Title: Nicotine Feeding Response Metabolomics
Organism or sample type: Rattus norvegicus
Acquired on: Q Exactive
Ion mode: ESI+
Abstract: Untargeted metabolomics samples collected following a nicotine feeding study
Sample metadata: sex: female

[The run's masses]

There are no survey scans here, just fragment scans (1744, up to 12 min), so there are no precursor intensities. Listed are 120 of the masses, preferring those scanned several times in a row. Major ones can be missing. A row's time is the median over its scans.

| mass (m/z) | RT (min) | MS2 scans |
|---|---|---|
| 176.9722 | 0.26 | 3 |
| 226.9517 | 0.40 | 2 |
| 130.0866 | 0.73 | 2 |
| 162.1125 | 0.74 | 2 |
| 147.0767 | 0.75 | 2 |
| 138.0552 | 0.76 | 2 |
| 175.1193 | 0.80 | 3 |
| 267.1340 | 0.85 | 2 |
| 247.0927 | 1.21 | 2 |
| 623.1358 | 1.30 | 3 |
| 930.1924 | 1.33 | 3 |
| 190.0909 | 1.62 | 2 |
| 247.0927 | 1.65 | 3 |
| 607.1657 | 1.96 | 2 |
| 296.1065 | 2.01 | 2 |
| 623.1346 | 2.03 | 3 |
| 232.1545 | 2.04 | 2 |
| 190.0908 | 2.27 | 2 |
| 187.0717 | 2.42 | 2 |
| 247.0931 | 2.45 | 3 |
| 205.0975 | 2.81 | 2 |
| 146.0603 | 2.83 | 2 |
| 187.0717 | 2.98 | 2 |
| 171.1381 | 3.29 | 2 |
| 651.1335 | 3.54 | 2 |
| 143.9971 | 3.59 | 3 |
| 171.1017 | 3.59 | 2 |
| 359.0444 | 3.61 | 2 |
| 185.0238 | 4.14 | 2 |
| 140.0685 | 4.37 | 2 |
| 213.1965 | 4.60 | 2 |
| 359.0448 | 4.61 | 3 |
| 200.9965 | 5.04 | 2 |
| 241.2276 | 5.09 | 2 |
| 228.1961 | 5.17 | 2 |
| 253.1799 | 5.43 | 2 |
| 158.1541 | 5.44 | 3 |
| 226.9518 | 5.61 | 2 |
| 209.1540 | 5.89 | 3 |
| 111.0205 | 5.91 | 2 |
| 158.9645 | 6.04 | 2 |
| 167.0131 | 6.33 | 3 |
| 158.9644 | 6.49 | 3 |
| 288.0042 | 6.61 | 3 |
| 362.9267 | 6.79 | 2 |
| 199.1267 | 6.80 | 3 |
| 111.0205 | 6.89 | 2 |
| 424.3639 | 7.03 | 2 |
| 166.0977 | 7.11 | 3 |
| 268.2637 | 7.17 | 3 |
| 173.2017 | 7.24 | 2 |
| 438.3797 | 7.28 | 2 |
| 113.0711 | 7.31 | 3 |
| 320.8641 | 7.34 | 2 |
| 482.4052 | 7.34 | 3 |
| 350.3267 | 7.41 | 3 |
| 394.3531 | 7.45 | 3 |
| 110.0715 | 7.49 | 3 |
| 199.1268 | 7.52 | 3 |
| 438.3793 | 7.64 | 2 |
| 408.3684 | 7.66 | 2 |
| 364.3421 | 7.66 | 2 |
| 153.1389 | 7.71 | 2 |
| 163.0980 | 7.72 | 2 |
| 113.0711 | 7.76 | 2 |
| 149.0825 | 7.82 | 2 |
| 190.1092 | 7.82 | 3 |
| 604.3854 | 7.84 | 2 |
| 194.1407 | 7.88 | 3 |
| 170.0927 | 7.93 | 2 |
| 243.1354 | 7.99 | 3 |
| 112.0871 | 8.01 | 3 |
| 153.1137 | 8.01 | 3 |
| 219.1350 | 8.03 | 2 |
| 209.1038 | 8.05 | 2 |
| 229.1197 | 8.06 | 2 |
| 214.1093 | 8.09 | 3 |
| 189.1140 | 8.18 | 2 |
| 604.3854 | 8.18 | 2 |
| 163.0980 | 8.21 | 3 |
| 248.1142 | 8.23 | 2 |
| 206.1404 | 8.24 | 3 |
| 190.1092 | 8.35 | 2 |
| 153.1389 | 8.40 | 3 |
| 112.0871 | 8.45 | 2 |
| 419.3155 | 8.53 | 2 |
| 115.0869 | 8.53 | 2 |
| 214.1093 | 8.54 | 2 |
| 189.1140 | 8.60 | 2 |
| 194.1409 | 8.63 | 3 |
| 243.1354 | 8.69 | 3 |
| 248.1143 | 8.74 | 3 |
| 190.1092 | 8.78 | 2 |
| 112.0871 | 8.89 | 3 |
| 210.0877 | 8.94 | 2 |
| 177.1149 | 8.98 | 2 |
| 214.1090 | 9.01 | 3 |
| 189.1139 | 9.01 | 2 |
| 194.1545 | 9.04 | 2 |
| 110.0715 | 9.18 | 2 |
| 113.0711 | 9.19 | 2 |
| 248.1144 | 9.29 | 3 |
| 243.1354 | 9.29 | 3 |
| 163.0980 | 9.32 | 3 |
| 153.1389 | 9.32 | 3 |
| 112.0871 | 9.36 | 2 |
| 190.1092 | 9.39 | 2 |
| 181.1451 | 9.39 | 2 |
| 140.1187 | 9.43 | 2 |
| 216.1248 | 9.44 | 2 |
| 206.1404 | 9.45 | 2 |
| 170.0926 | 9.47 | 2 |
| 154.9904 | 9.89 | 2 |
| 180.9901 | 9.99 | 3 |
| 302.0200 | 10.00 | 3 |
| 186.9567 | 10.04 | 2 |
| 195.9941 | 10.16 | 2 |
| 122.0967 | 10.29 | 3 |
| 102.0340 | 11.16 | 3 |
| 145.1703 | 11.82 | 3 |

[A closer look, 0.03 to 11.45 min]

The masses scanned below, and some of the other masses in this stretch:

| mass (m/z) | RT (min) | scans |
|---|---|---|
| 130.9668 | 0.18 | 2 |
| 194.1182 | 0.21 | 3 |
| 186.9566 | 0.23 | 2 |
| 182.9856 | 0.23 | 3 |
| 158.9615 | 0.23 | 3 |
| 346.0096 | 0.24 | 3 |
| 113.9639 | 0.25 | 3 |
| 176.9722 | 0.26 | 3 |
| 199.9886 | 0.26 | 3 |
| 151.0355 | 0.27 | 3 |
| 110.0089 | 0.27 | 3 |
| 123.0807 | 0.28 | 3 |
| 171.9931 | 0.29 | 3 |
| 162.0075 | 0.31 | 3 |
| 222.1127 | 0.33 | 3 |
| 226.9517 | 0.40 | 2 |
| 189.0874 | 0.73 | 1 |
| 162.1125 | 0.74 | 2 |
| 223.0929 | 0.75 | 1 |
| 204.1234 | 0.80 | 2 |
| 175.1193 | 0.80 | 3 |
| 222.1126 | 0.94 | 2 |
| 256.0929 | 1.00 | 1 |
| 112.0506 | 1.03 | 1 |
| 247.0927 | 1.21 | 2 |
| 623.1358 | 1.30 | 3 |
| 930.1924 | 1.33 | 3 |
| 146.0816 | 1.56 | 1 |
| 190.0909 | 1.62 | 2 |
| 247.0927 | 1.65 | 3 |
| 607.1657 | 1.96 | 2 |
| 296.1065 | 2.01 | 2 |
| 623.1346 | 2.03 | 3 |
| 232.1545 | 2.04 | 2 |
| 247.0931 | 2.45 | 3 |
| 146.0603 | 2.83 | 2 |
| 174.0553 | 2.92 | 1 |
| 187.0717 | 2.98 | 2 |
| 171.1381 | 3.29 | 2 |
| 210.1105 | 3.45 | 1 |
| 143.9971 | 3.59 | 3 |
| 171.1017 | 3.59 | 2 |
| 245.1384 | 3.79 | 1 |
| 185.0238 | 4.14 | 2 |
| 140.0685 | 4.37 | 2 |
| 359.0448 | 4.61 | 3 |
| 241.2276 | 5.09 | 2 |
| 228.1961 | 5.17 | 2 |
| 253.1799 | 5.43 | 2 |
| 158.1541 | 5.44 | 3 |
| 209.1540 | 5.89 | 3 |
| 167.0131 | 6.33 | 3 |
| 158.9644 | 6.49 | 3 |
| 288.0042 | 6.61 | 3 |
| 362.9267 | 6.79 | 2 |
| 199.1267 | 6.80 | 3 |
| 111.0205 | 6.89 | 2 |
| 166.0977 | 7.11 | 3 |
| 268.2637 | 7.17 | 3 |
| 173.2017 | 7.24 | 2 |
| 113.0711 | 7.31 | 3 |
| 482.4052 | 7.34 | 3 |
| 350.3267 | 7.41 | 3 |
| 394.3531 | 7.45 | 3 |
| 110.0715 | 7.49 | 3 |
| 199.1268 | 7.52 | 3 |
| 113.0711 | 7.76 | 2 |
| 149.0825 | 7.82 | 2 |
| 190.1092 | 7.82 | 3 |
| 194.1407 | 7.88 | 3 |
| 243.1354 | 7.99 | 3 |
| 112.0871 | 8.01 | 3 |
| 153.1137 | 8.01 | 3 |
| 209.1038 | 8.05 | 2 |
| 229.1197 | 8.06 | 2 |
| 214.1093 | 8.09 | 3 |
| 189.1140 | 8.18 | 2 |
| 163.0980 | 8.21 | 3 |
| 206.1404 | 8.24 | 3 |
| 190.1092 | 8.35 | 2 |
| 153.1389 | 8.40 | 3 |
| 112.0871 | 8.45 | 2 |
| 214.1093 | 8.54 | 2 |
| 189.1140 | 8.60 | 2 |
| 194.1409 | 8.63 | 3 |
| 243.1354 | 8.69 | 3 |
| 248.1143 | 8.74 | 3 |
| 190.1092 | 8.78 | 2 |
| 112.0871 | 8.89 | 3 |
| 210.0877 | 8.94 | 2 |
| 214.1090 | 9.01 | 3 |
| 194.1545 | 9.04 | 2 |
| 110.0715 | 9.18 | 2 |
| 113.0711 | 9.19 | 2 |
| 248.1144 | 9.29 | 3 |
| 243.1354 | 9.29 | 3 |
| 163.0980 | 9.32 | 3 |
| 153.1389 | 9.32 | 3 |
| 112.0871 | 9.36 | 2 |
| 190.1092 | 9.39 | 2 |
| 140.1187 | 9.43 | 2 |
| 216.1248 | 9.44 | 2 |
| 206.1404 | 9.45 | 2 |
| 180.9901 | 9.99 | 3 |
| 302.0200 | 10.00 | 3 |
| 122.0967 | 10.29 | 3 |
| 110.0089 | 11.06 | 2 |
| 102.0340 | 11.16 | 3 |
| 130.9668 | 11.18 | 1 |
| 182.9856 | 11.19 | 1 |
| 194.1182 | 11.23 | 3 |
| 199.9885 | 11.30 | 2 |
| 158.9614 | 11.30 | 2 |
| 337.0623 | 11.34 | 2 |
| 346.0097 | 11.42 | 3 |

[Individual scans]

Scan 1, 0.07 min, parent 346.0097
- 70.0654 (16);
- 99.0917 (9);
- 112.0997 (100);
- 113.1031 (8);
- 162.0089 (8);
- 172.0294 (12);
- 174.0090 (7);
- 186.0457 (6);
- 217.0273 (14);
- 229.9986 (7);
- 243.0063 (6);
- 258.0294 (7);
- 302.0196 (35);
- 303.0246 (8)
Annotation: Likely iron adduct ion: FeC10H14N2O8+. This scan alone may not settle the call. Confidence 0.70.

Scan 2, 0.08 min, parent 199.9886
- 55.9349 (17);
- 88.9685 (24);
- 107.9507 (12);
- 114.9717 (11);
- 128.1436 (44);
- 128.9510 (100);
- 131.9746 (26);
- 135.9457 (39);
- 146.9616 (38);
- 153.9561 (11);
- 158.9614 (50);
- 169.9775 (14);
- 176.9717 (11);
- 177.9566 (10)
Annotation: Likely inorganic or metal-containing ion. Confidence 0.80.

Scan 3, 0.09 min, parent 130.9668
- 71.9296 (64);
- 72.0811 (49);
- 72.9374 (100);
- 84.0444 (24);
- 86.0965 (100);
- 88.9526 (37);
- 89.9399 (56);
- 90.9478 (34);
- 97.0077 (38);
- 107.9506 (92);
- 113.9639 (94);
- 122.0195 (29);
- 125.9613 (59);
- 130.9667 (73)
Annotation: Likely iron adduct ion: FeC2H5NO2+. Confidence 0.97.

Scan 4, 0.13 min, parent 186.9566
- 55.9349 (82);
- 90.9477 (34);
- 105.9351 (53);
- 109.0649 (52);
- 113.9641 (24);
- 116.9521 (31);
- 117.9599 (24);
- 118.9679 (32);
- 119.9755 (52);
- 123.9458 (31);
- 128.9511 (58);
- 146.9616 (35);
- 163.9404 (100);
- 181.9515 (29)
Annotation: Likely inorganic or metal-containing ion. Confidence 0.80.

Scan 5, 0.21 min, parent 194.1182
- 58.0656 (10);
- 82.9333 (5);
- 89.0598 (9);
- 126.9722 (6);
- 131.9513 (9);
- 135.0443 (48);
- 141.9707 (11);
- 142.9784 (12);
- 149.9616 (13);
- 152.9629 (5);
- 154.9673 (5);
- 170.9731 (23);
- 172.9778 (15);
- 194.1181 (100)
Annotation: Best ion formula, uncertain: C11H16NO2+. This scan alone may not settle the call.

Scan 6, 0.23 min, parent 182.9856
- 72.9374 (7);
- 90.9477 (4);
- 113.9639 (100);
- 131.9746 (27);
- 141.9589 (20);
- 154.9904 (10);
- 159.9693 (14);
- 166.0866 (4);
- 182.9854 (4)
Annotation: Likely inorganic or metal-containing ion. Confidence 0.80.

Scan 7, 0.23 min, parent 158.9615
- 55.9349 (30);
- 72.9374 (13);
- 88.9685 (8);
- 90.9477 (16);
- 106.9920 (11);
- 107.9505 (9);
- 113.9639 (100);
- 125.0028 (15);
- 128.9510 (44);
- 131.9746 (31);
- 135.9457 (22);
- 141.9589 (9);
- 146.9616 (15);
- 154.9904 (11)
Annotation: Likely salt cluster ion. Confidence 0.80.

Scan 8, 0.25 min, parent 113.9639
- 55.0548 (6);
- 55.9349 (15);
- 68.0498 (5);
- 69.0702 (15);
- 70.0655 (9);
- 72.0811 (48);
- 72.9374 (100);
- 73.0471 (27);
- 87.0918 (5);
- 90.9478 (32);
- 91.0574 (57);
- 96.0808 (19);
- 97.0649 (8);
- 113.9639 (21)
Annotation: Likely iron adduct ion: FeC2H4NO+. Confidence 0.97.

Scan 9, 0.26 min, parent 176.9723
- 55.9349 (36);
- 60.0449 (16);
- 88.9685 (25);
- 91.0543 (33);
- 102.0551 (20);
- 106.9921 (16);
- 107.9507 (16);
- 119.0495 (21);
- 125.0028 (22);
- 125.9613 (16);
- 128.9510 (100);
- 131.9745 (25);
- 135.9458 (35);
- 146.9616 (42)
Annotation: Likely inorganic or metal-containing ion. Confidence 0.80.

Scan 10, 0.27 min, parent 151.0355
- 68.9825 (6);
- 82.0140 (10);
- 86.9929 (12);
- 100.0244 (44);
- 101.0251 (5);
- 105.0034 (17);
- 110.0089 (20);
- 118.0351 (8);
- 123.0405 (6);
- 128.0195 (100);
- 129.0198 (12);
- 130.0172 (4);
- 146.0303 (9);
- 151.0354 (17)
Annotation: Likely magnesium adduct ion: MgC5H7N2O2+. Confidence 0.79.

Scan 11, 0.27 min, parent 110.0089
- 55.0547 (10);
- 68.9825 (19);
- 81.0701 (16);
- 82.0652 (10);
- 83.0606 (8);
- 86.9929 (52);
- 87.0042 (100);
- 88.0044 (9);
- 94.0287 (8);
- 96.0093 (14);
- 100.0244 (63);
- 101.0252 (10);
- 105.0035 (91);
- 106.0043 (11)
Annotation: Likely magnesium adduct ion: MgC3H4NO2+. Confidence 0.96.

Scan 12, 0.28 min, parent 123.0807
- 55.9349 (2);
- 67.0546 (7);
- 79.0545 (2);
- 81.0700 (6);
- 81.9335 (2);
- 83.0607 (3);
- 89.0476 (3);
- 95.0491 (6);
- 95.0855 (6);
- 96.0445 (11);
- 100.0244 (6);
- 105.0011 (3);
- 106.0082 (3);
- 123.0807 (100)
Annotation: Likely formula C8H10O ([M+H]+, ion C8H11O+).

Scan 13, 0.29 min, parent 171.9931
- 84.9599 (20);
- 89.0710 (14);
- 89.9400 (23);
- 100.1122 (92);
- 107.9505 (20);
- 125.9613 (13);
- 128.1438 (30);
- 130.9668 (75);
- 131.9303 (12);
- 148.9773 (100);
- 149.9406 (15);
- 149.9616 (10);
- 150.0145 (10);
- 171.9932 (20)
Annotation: Likely inorganic or metal-containing ion. Confidence 0.80.

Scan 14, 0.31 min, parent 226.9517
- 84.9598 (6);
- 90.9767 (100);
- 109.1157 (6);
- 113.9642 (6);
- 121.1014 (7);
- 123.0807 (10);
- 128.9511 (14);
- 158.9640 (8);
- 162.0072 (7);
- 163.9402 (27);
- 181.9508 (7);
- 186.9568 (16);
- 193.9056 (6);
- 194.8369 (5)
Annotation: Likely salt cluster ion. Confidence 0.80.

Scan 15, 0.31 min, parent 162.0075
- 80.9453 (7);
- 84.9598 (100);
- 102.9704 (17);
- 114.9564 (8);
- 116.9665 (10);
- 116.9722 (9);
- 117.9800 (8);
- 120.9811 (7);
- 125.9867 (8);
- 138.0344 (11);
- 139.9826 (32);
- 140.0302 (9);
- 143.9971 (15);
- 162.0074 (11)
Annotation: Likely inorganic or metal-containing ion. Confidence 0.80.

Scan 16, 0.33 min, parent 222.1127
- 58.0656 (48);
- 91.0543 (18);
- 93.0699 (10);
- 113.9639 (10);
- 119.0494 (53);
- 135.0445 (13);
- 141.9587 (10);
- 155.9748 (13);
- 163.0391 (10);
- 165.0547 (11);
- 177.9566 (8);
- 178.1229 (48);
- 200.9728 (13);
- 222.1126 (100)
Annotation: The ion is C12H16NO3+. Confidence 1.00.
Assigned peaks:
  m/z 58.0656 C3H8N+
  m/z 91.0543 C7H7+
  m/z 93.0699 C7H9+
  m/z 119.0494 C8H7O+
  m/z 135.0445 C8H7O2+ (C4H9NO lost)
  m/z 163.0391 C9H7O3+ (C3H9N lost)
  m/z 165.0547 C9H9O3+ (C3H7N lost)
  m/z 178.1229 C11H16NO+ (CO2 lost)
  m/z 222.1126 precursor

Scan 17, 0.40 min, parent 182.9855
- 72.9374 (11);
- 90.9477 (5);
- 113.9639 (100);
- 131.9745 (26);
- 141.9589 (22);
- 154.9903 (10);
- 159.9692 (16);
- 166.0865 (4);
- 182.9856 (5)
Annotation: Likely inorganic or metal-containing ion. Confidence 0.80.

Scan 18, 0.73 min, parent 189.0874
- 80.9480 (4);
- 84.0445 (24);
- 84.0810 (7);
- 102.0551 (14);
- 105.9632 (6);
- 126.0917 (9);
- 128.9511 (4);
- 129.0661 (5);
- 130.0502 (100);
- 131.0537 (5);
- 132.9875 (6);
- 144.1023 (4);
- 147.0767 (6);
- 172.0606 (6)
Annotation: The ion is C7H13N2O4+. Possibly formed in the source. Confidence 1.00.
Assigned peaks:
  m/z 84.0445 C4H6NO+
  m/z 84.0810 C5H10N+
  m/z 102.0551 C4H8NO2+ (C3H5NO2 lost)
  m/z 129.0661 C5H9N2O2+ (C2H4O2 lost)
  m/z 130.0502 C5H8NO3+ (C2H5NO lost)
  m/z 147.0767 C5H11N2O3+ (C2H2O lost)
  m/z 172.0606 C7H10NO4+ (NH3 lost)

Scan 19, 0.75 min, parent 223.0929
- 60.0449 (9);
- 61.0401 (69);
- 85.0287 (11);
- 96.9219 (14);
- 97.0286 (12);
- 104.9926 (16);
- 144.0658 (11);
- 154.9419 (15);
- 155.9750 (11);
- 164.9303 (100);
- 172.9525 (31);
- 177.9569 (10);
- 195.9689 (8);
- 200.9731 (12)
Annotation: Likely formula C7H14N2O6 ([M+H]+, ion C7H15N2O6+). Some main peaks are unassigned, so the spectrum may be mixed.

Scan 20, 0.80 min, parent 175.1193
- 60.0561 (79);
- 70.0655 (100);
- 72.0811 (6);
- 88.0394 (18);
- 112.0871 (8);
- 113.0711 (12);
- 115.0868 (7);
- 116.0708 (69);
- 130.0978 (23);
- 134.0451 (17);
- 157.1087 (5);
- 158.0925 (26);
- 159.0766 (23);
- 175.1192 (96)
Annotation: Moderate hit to Arginine, N=C(N)NCCCC(N)C(=O)O; C6H14N4O2 as [M+H]+. The formula is firmer than the structure.
Assigned peaks:
  m/z 70.0655 C4H8N+
  m/z 72.0811 C4H10N+
  m/z 112.0871 C5H10N3+ (CH5NO2 lost)
  m/z 113.0711 C5H9N2O+ (CH6N2O lost)
  m/z 115.0868 C5H11N2O+ (CH4N2O lost)
  m/z 116.0708 C5H10NO2+ (CH5N3 lost)
  m/z 130.0978 C5H12N3O+ (CH3NO lost)
  m/z 157.1087 C6H13N4O+ (H2O lost)
  m/z 158.0925 C6H12N3O2+ (NH3 lost)
  m/z 175.1192 precursor

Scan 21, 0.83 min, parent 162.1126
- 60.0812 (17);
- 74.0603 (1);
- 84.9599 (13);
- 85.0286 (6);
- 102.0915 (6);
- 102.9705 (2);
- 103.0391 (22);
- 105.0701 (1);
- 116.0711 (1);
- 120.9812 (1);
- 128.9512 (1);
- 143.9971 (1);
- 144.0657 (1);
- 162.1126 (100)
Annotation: The ion is C7H16NO3+. Confidence 1.00.
Assigned peaks:
  m/z 60.0812 C3H10N+
  m/z 74.0603 C3H8NO+ (C4H8O2 lost)
  m/z 85.0286 C4H5O2+
  m/z 102.0915 C5H12NO+ (C2H4O2 lost)
  m/z 103.0391 C4H7O3+ (C3H9N lost)
  m/z 162.1126 precursor

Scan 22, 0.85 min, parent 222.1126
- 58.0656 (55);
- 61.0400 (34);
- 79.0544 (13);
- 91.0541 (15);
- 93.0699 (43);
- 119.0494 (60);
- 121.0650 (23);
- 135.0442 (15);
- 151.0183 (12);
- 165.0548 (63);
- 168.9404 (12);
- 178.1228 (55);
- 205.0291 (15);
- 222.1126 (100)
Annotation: The ion is C12H16NO3+. Confidence 1.00.
Assigned peaks:
  m/z 58.0656 C3H8N+
  m/z 79.0544 C6H7+
  m/z 91.0541 C7H7+
  m/z 93.0699 C7H9+
  m/z 119.0494 C8H7O+
  m/z 121.0650 C8H9O+
  m/z 135.0442 C8H7O2+ (C4H9NO lost)
  m/z 165.0548 C9H9O3+ (C3H7N lost)
  m/z 178.1228 C11H16NO+ (CO2 lost)
  m/z 222.1126 precursor

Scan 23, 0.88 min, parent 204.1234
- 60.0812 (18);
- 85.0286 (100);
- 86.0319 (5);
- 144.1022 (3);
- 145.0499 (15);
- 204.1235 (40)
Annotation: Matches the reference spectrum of Acetylcarnitine. Formula C9H18NO4, ion [M]+, structure CC(=O)OC(CC(=O)O)C[N+](C)(C)C. In shorthand, CAR 2:0.
Assigned peaks:
  m/z 60.0812 C3H10N+ protonated trimethylamine
  m/z 85.0286 C4H5O2+ acylcarnitine marker
  m/z 144.1022 C7H14NO2+ (C2H4O2 lost)
  m/z 145.0499 C6H9O4+ (piece *CC(CC(=O)O)OC(C)=O)
  m/z 204.1235 precursor

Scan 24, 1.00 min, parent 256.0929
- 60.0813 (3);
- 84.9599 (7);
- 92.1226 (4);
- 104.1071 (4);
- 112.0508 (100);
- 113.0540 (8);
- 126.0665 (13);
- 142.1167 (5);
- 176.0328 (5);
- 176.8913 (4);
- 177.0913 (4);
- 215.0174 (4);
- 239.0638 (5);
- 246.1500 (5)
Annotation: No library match. Candidate ion formulas, none certain: C10H14N3O5+ 0.86. The first would be C10H13N3O5 as [M+H]+. Under C10H14N3O5+: fragments: 126.0665 C5H8N3O+, 112.0508 C4H6N3O+.

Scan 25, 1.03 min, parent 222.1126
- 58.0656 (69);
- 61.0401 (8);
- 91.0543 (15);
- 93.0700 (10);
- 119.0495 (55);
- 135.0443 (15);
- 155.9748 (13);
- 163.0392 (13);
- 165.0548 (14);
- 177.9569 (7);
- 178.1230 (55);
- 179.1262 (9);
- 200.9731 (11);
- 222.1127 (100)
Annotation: The ion is C12H16NO3+. Confidence 1.00.
Assigned peaks:
  m/z 58.0656 C3H8N+
  m/z 91.0543 C7H7+
  m/z 93.0700 C7H9+
  m/z 119.0495 C8H7O+
  m/z 135.0443 C8H7O2+ (C4H9NO lost)
  m/z 163.0392 C9H7O3+ (C3H9N lost)
  m/z 165.0548 C9H9O3+ (C3H7N lost)
  m/z 178.1230 C11H16NO+ (CO2 lost)
  m/z 222.1127 precursor

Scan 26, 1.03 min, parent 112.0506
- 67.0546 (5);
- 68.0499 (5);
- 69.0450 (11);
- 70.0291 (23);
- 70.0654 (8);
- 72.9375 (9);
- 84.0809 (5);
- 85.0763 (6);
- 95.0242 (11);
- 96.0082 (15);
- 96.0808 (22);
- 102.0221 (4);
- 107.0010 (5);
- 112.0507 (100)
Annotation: Likely formula C4H5N3O ([M+H]+, ion C4H6N3O+).

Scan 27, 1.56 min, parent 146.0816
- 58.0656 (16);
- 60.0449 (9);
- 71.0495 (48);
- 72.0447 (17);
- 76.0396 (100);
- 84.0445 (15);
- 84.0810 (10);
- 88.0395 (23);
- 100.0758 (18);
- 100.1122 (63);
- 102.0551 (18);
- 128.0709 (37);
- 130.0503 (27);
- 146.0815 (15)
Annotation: Likely formula C6H11NO3 ([M+H]+, ion C6H12NO3+). Confidence 0.97.
Assigned peaks:
  m/z 58.0656 C3H8N+ (C3H4O3 lost)
  m/z 60.0449 C2H6NO+ (C4H6O2 lost)
  m/z 71.0495 C4H7O+ (C2H5NO2 lost)
  m/z 72.0447 C3H6NO+ (C3H6O2 lost)
  m/z 76.0396 C2H6NO2+ (C4H6O lost)
  m/z 84.0445 C4H6NO+ (C2H6O2 lost)
  m/z 84.0810 C5H10N+ (CH2O3 lost)
  m/z 88.0395 C3H6NO2+ (C3H6O lost)
  m/z 100.0758 C5H10NO+ (CH2O2 lost)
  m/z 102.0551 C4H8NO2+ (C2H4O lost)
  m/z 128.0709 C6H10NO2+ (H2O lost)
  m/z 130.0503 C5H8NO3+ (CH4 lost)
  m/z 146.0815 precursor

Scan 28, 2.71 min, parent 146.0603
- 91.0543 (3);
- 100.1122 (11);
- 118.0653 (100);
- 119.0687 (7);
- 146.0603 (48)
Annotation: The ion is C9H8NO+. Confidence 1.00. Likely class: Indoles and derivatives. Possibly formed in the source.
Assigned peaks:
  m/z 118.0653 C8H8N+ (CO lost)
  m/z 146.0603 precursor

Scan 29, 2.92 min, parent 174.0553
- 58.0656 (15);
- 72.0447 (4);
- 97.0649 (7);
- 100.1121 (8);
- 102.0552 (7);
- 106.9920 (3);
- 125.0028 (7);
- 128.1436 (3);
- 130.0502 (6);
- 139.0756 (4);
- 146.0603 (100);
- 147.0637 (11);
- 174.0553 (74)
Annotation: Likely formula C10H7NO2 ([M+H]+, ion C10H8NO2+). Confidence 0.94.
Assigned peaks:
  m/z 146.0603 C9H8NO+ (CO lost)
  m/z 174.0553 precursor
Structure candidates for C10H7NO2 [M+H]+, most likely first:
  0.41 2-quinolinecarboxylic acid, O=C(O)c1ccc2ccccc2n1
  0.59 something else

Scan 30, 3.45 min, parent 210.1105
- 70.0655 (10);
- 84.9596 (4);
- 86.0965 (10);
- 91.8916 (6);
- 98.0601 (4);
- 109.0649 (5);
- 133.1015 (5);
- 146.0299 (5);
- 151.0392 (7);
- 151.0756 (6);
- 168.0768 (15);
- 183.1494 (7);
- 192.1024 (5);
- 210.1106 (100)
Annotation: Likely formula C9H17NO3 ([M+Na]+, ion C9H17NNaO3+). This ion alone may not settle the call. Confidence 0.91.
Assigned peaks:
  m/z 70.0655 C4H8N+
  m/z 86.0965 C5H12N+
  m/z 98.0601 C5H8NO+
  m/z 109.0649 C7H9O+
  m/z 151.0756 C9H11O2+
  m/z 210.1106 precursor

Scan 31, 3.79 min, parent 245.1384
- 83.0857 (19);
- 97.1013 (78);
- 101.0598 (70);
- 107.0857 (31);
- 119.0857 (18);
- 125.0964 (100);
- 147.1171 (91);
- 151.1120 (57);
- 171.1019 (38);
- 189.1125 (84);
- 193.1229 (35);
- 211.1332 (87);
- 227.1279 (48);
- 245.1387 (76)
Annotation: The ion is C12H21O5+. Confidence 1.00.
Assigned peaks:
  m/z 83.0857 C6H11+
  m/z 97.1013 C7H13+
  m/z 101.0598 C5H9O2+
  m/z 107.0857 C8H11+
  m/z 119.0857 C9H11+
  m/z 125.0964 C8H13O+
  m/z 147.1171 C11H15+
  m/z 151.1120 C10H15O+ (C2H6O4 lost)
  m/z 171.1019 C9H15O3+ (C3H6O2 lost)
  m/z 189.1125 C9H17O4+ (C3H4O lost)
  m/z 227.1279 C12H19O4+ (H2O lost)
  m/z 245.1387 precursor

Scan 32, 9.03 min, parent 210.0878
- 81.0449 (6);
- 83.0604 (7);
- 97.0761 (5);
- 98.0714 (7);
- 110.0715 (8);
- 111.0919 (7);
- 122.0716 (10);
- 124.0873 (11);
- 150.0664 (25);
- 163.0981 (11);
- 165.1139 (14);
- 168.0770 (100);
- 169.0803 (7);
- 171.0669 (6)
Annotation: Best ion formula, uncertain: C9H12N3O3+. Confidence 0.85.
Assigned peaks:
  m/z 81.0449 C4H5N2+
  m/z 83.0604 C4H7N2+
  m/z 97.0761 C5H9N2+
  m/z 98.0714 C4H8N3+
  m/z 110.0715 C5H8N3+
  m/z 111.0919 C6H11N2+ (C3HNO3 lost)
  m/z 122.0716 C6H8N3+ (C3H4O3 lost)
  m/z 124.0873 C6H10N3+ (C3H2O3 lost)
  m/z 150.0664 C7H8N3O+ (C2H4O2 lost)
  m/z 168.0770 C7H10N3O2+ (C2H2O lost)

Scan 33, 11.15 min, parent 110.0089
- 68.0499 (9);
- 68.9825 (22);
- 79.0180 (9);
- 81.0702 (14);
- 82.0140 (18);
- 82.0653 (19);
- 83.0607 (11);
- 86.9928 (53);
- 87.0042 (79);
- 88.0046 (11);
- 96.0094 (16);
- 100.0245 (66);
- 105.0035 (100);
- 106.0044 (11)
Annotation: Likely magnesium adduct ion: MgC3H4NO2+. Confidence 0.96.

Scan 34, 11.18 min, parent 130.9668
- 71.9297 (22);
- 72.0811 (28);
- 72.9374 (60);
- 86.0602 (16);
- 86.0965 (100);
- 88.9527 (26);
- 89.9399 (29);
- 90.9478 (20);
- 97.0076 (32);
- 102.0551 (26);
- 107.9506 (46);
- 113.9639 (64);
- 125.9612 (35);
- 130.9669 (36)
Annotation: Likely iron adduct ion: FeC2H5NO2+. Confidence 0.97.

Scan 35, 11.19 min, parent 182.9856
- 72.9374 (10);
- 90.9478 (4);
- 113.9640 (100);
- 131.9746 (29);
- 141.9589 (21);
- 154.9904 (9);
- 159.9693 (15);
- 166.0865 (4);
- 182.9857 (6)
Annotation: Likely inorganic or metal-containing ion. Confidence 0.80.

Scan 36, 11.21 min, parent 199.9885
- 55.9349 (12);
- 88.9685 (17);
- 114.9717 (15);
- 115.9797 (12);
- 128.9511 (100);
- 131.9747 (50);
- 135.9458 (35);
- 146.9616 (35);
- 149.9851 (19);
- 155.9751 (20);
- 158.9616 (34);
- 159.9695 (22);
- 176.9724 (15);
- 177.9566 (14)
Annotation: Likely inorganic or metal-containing ion. Confidence 0.80.

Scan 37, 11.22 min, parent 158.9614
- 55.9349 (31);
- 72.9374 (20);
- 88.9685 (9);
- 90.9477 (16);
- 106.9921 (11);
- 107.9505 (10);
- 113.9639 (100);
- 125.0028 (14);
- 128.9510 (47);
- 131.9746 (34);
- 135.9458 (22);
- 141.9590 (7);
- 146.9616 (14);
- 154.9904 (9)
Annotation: Likely salt cluster ion. Confidence 0.80.

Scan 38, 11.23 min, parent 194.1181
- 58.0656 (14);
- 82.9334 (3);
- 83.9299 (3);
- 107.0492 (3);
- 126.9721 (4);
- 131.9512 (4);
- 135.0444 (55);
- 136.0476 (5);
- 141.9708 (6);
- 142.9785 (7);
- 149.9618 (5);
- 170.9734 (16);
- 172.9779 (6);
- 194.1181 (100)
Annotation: Likely formula C11H15NO2 ([M+H]+, ion C11H16NO2+). This scan alone may not settle the call. Confidence 0.73.
Assigned peaks:
  m/z 58.0656 C3H8N+
  m/z 107.0492 C7H7O+ (C4H9NO lost)
  m/z 135.0444 C8H7O2+ (C3H9N lost)
  m/z 194.1181 precursor

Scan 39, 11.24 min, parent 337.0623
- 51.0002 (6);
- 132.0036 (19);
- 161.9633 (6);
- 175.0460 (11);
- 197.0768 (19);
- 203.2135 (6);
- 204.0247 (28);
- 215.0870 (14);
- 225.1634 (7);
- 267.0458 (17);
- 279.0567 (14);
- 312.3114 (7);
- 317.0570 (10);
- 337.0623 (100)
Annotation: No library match. Candidate ion formulas, none certain: C16H12F3N2OS+ 0.08. Mass differences fit HF to 317.0570.

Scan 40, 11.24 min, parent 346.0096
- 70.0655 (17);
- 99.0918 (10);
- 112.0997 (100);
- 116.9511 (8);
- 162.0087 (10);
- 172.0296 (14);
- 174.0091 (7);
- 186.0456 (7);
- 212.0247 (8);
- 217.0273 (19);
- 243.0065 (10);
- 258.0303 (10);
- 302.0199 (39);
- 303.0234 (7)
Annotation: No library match. Formula: undetermined. Mass differences fit CO2 to 302.0199. By mass alone: 99.0918 C5H11N2+, 70.0655 C4H8N+. Commonly read as 70.0655 (proline immonium), though other structures fit.

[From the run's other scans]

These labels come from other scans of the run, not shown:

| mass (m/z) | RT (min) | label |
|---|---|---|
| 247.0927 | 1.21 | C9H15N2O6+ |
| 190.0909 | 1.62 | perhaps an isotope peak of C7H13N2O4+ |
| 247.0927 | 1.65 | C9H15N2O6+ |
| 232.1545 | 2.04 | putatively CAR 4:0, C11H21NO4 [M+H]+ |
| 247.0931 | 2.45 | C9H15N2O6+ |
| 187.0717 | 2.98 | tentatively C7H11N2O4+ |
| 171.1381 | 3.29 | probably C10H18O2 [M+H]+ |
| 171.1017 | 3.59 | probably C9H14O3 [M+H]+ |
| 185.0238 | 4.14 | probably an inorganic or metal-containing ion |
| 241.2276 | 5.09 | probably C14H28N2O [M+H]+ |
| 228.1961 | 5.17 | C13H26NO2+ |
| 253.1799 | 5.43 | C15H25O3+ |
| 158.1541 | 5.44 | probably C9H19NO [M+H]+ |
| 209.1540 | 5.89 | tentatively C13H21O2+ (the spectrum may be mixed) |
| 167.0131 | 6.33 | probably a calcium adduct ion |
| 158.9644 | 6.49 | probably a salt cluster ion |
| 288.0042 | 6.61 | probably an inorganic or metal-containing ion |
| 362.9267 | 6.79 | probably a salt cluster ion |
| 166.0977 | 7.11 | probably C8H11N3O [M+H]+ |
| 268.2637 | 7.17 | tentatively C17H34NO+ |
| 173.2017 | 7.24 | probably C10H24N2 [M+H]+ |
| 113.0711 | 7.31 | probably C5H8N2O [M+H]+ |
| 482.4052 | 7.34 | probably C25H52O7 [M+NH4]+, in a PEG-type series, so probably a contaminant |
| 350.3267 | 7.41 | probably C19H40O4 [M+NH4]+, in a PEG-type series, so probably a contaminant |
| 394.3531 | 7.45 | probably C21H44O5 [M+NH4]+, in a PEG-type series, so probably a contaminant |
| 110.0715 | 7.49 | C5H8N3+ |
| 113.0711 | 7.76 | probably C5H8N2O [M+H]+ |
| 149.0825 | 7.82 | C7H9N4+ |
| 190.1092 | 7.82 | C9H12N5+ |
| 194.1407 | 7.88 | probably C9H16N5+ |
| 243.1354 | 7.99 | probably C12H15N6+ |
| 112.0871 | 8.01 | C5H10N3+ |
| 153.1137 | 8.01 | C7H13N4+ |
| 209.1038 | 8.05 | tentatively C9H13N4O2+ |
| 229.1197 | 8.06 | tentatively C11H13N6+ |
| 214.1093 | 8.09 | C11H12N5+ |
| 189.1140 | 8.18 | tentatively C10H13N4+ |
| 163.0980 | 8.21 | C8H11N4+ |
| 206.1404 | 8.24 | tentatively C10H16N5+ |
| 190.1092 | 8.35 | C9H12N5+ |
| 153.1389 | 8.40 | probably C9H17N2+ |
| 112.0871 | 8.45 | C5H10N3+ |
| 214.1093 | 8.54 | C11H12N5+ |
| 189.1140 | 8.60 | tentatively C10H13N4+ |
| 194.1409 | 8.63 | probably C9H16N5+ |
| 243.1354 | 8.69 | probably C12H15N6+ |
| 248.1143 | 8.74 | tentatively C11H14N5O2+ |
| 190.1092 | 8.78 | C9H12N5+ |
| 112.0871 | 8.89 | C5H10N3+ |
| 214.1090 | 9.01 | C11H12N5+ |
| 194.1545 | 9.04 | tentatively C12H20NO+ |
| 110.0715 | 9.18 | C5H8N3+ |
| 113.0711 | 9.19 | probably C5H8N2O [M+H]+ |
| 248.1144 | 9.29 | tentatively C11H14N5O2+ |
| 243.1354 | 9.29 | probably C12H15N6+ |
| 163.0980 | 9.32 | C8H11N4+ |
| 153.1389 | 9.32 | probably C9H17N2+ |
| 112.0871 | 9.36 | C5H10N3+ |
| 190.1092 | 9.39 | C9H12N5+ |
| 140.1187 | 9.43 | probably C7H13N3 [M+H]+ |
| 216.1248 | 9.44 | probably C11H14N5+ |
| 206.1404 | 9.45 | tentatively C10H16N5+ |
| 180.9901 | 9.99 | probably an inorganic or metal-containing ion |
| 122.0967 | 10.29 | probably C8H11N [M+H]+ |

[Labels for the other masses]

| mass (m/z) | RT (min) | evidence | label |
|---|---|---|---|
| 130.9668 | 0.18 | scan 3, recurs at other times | probably an iron adduct ion (perhaps background, or a peak's tail) |
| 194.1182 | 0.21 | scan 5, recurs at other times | tentatively C11H16NO2+ (perhaps background, or a peak's tail) |
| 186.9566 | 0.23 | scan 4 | probably an inorganic or metal-containing ion |
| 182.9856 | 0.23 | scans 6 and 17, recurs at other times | probably an inorganic or metal-containing ion (perhaps background, or a peak's tail) |
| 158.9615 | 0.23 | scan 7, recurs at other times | probably a salt cluster ion (perhaps background, or a peak's tail) |
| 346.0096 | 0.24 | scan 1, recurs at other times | probably an iron adduct ion (perhaps background, or a peak's tail) |
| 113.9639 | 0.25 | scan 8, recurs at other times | probably an iron adduct ion (perhaps background, or a peak's tail) |
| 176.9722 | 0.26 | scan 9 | probably an inorganic or metal-containing ion |
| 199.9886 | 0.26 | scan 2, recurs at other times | probably an inorganic or metal-containing ion (perhaps background, or a peak's tail) |
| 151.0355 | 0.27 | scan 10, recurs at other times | probably a magnesium adduct ion (perhaps background, or a peak's tail) |
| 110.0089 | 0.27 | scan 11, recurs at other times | probably a magnesium adduct ion (perhaps background, or a peak's tail) |
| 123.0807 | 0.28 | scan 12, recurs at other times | probably C8H10O [M+H]+ (perhaps background, or a peak's tail) |
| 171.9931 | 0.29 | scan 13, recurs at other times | probably an inorganic or metal-containing ion (perhaps background, or a peak's tail) |
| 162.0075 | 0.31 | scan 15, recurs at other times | probably an inorganic or metal-containing ion (perhaps background, or a peak's tail) |
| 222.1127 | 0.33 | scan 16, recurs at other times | C12H16NO3+ (perhaps background, or a peak's tail) |
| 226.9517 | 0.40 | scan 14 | probably a salt cluster ion |
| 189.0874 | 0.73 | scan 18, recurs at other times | C7H13N2O4+ (perhaps background, or a peak's tail) |
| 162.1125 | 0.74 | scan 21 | C7H16NO3+ |
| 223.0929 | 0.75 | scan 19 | probably C7H14N2O6 [M+H]+ (the spectrum may be mixed) |
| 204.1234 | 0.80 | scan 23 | putatively Acetylcarnitine, C9H18NO4 [M]+ |
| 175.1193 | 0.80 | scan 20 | tentatively Arginine or an isomer, C6H14N4O2 [M+H]+ |
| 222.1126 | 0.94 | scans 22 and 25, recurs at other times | C12H16NO3+ (perhaps background, or a peak's tail) |
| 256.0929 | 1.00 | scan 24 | not assigned |
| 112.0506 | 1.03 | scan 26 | probably C4H5N3O [M+H]+ |
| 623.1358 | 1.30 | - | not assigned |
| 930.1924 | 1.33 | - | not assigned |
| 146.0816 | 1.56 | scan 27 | probably C6H11NO3 [M+H]+ |
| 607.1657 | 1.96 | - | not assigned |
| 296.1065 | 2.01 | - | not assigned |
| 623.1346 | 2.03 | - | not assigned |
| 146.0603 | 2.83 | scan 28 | C9H8NO+ |
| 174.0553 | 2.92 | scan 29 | probably C10H7NO2 [M+H]+ |
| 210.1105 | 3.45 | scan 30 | probably C9H17NO3 [M+Na]+ |
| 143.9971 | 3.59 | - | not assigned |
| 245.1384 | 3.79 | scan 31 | C12H21O5+ |
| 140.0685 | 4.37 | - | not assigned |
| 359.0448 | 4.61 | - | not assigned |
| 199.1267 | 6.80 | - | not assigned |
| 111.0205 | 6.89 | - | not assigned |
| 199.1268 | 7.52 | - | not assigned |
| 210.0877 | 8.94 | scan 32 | tentatively C9H12N3O3+ |
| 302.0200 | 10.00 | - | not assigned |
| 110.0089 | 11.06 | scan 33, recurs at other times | probably a magnesium adduct ion (perhaps background, or a peak's tail) |
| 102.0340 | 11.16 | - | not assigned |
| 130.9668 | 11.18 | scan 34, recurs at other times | probably an iron adduct ion (perhaps background, or a peak's tail) |
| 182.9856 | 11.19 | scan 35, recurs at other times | probably an inorganic or metal-containing ion (perhaps background, or a peak's tail) |
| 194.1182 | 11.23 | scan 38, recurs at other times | probably C11H15NO2 [M+H]+ (perhaps background, or a peak's tail) |
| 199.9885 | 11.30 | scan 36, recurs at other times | probably an inorganic or metal-containing ion (perhaps background, or a peak's tail) |
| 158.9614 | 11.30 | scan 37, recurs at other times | probably a salt cluster ion (perhaps background, or a peak's tail) |
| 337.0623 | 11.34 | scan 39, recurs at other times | not assigned (perhaps background, or a peak's tail) |
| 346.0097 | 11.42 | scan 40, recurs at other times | not assigned (perhaps background, or a peak's tail) |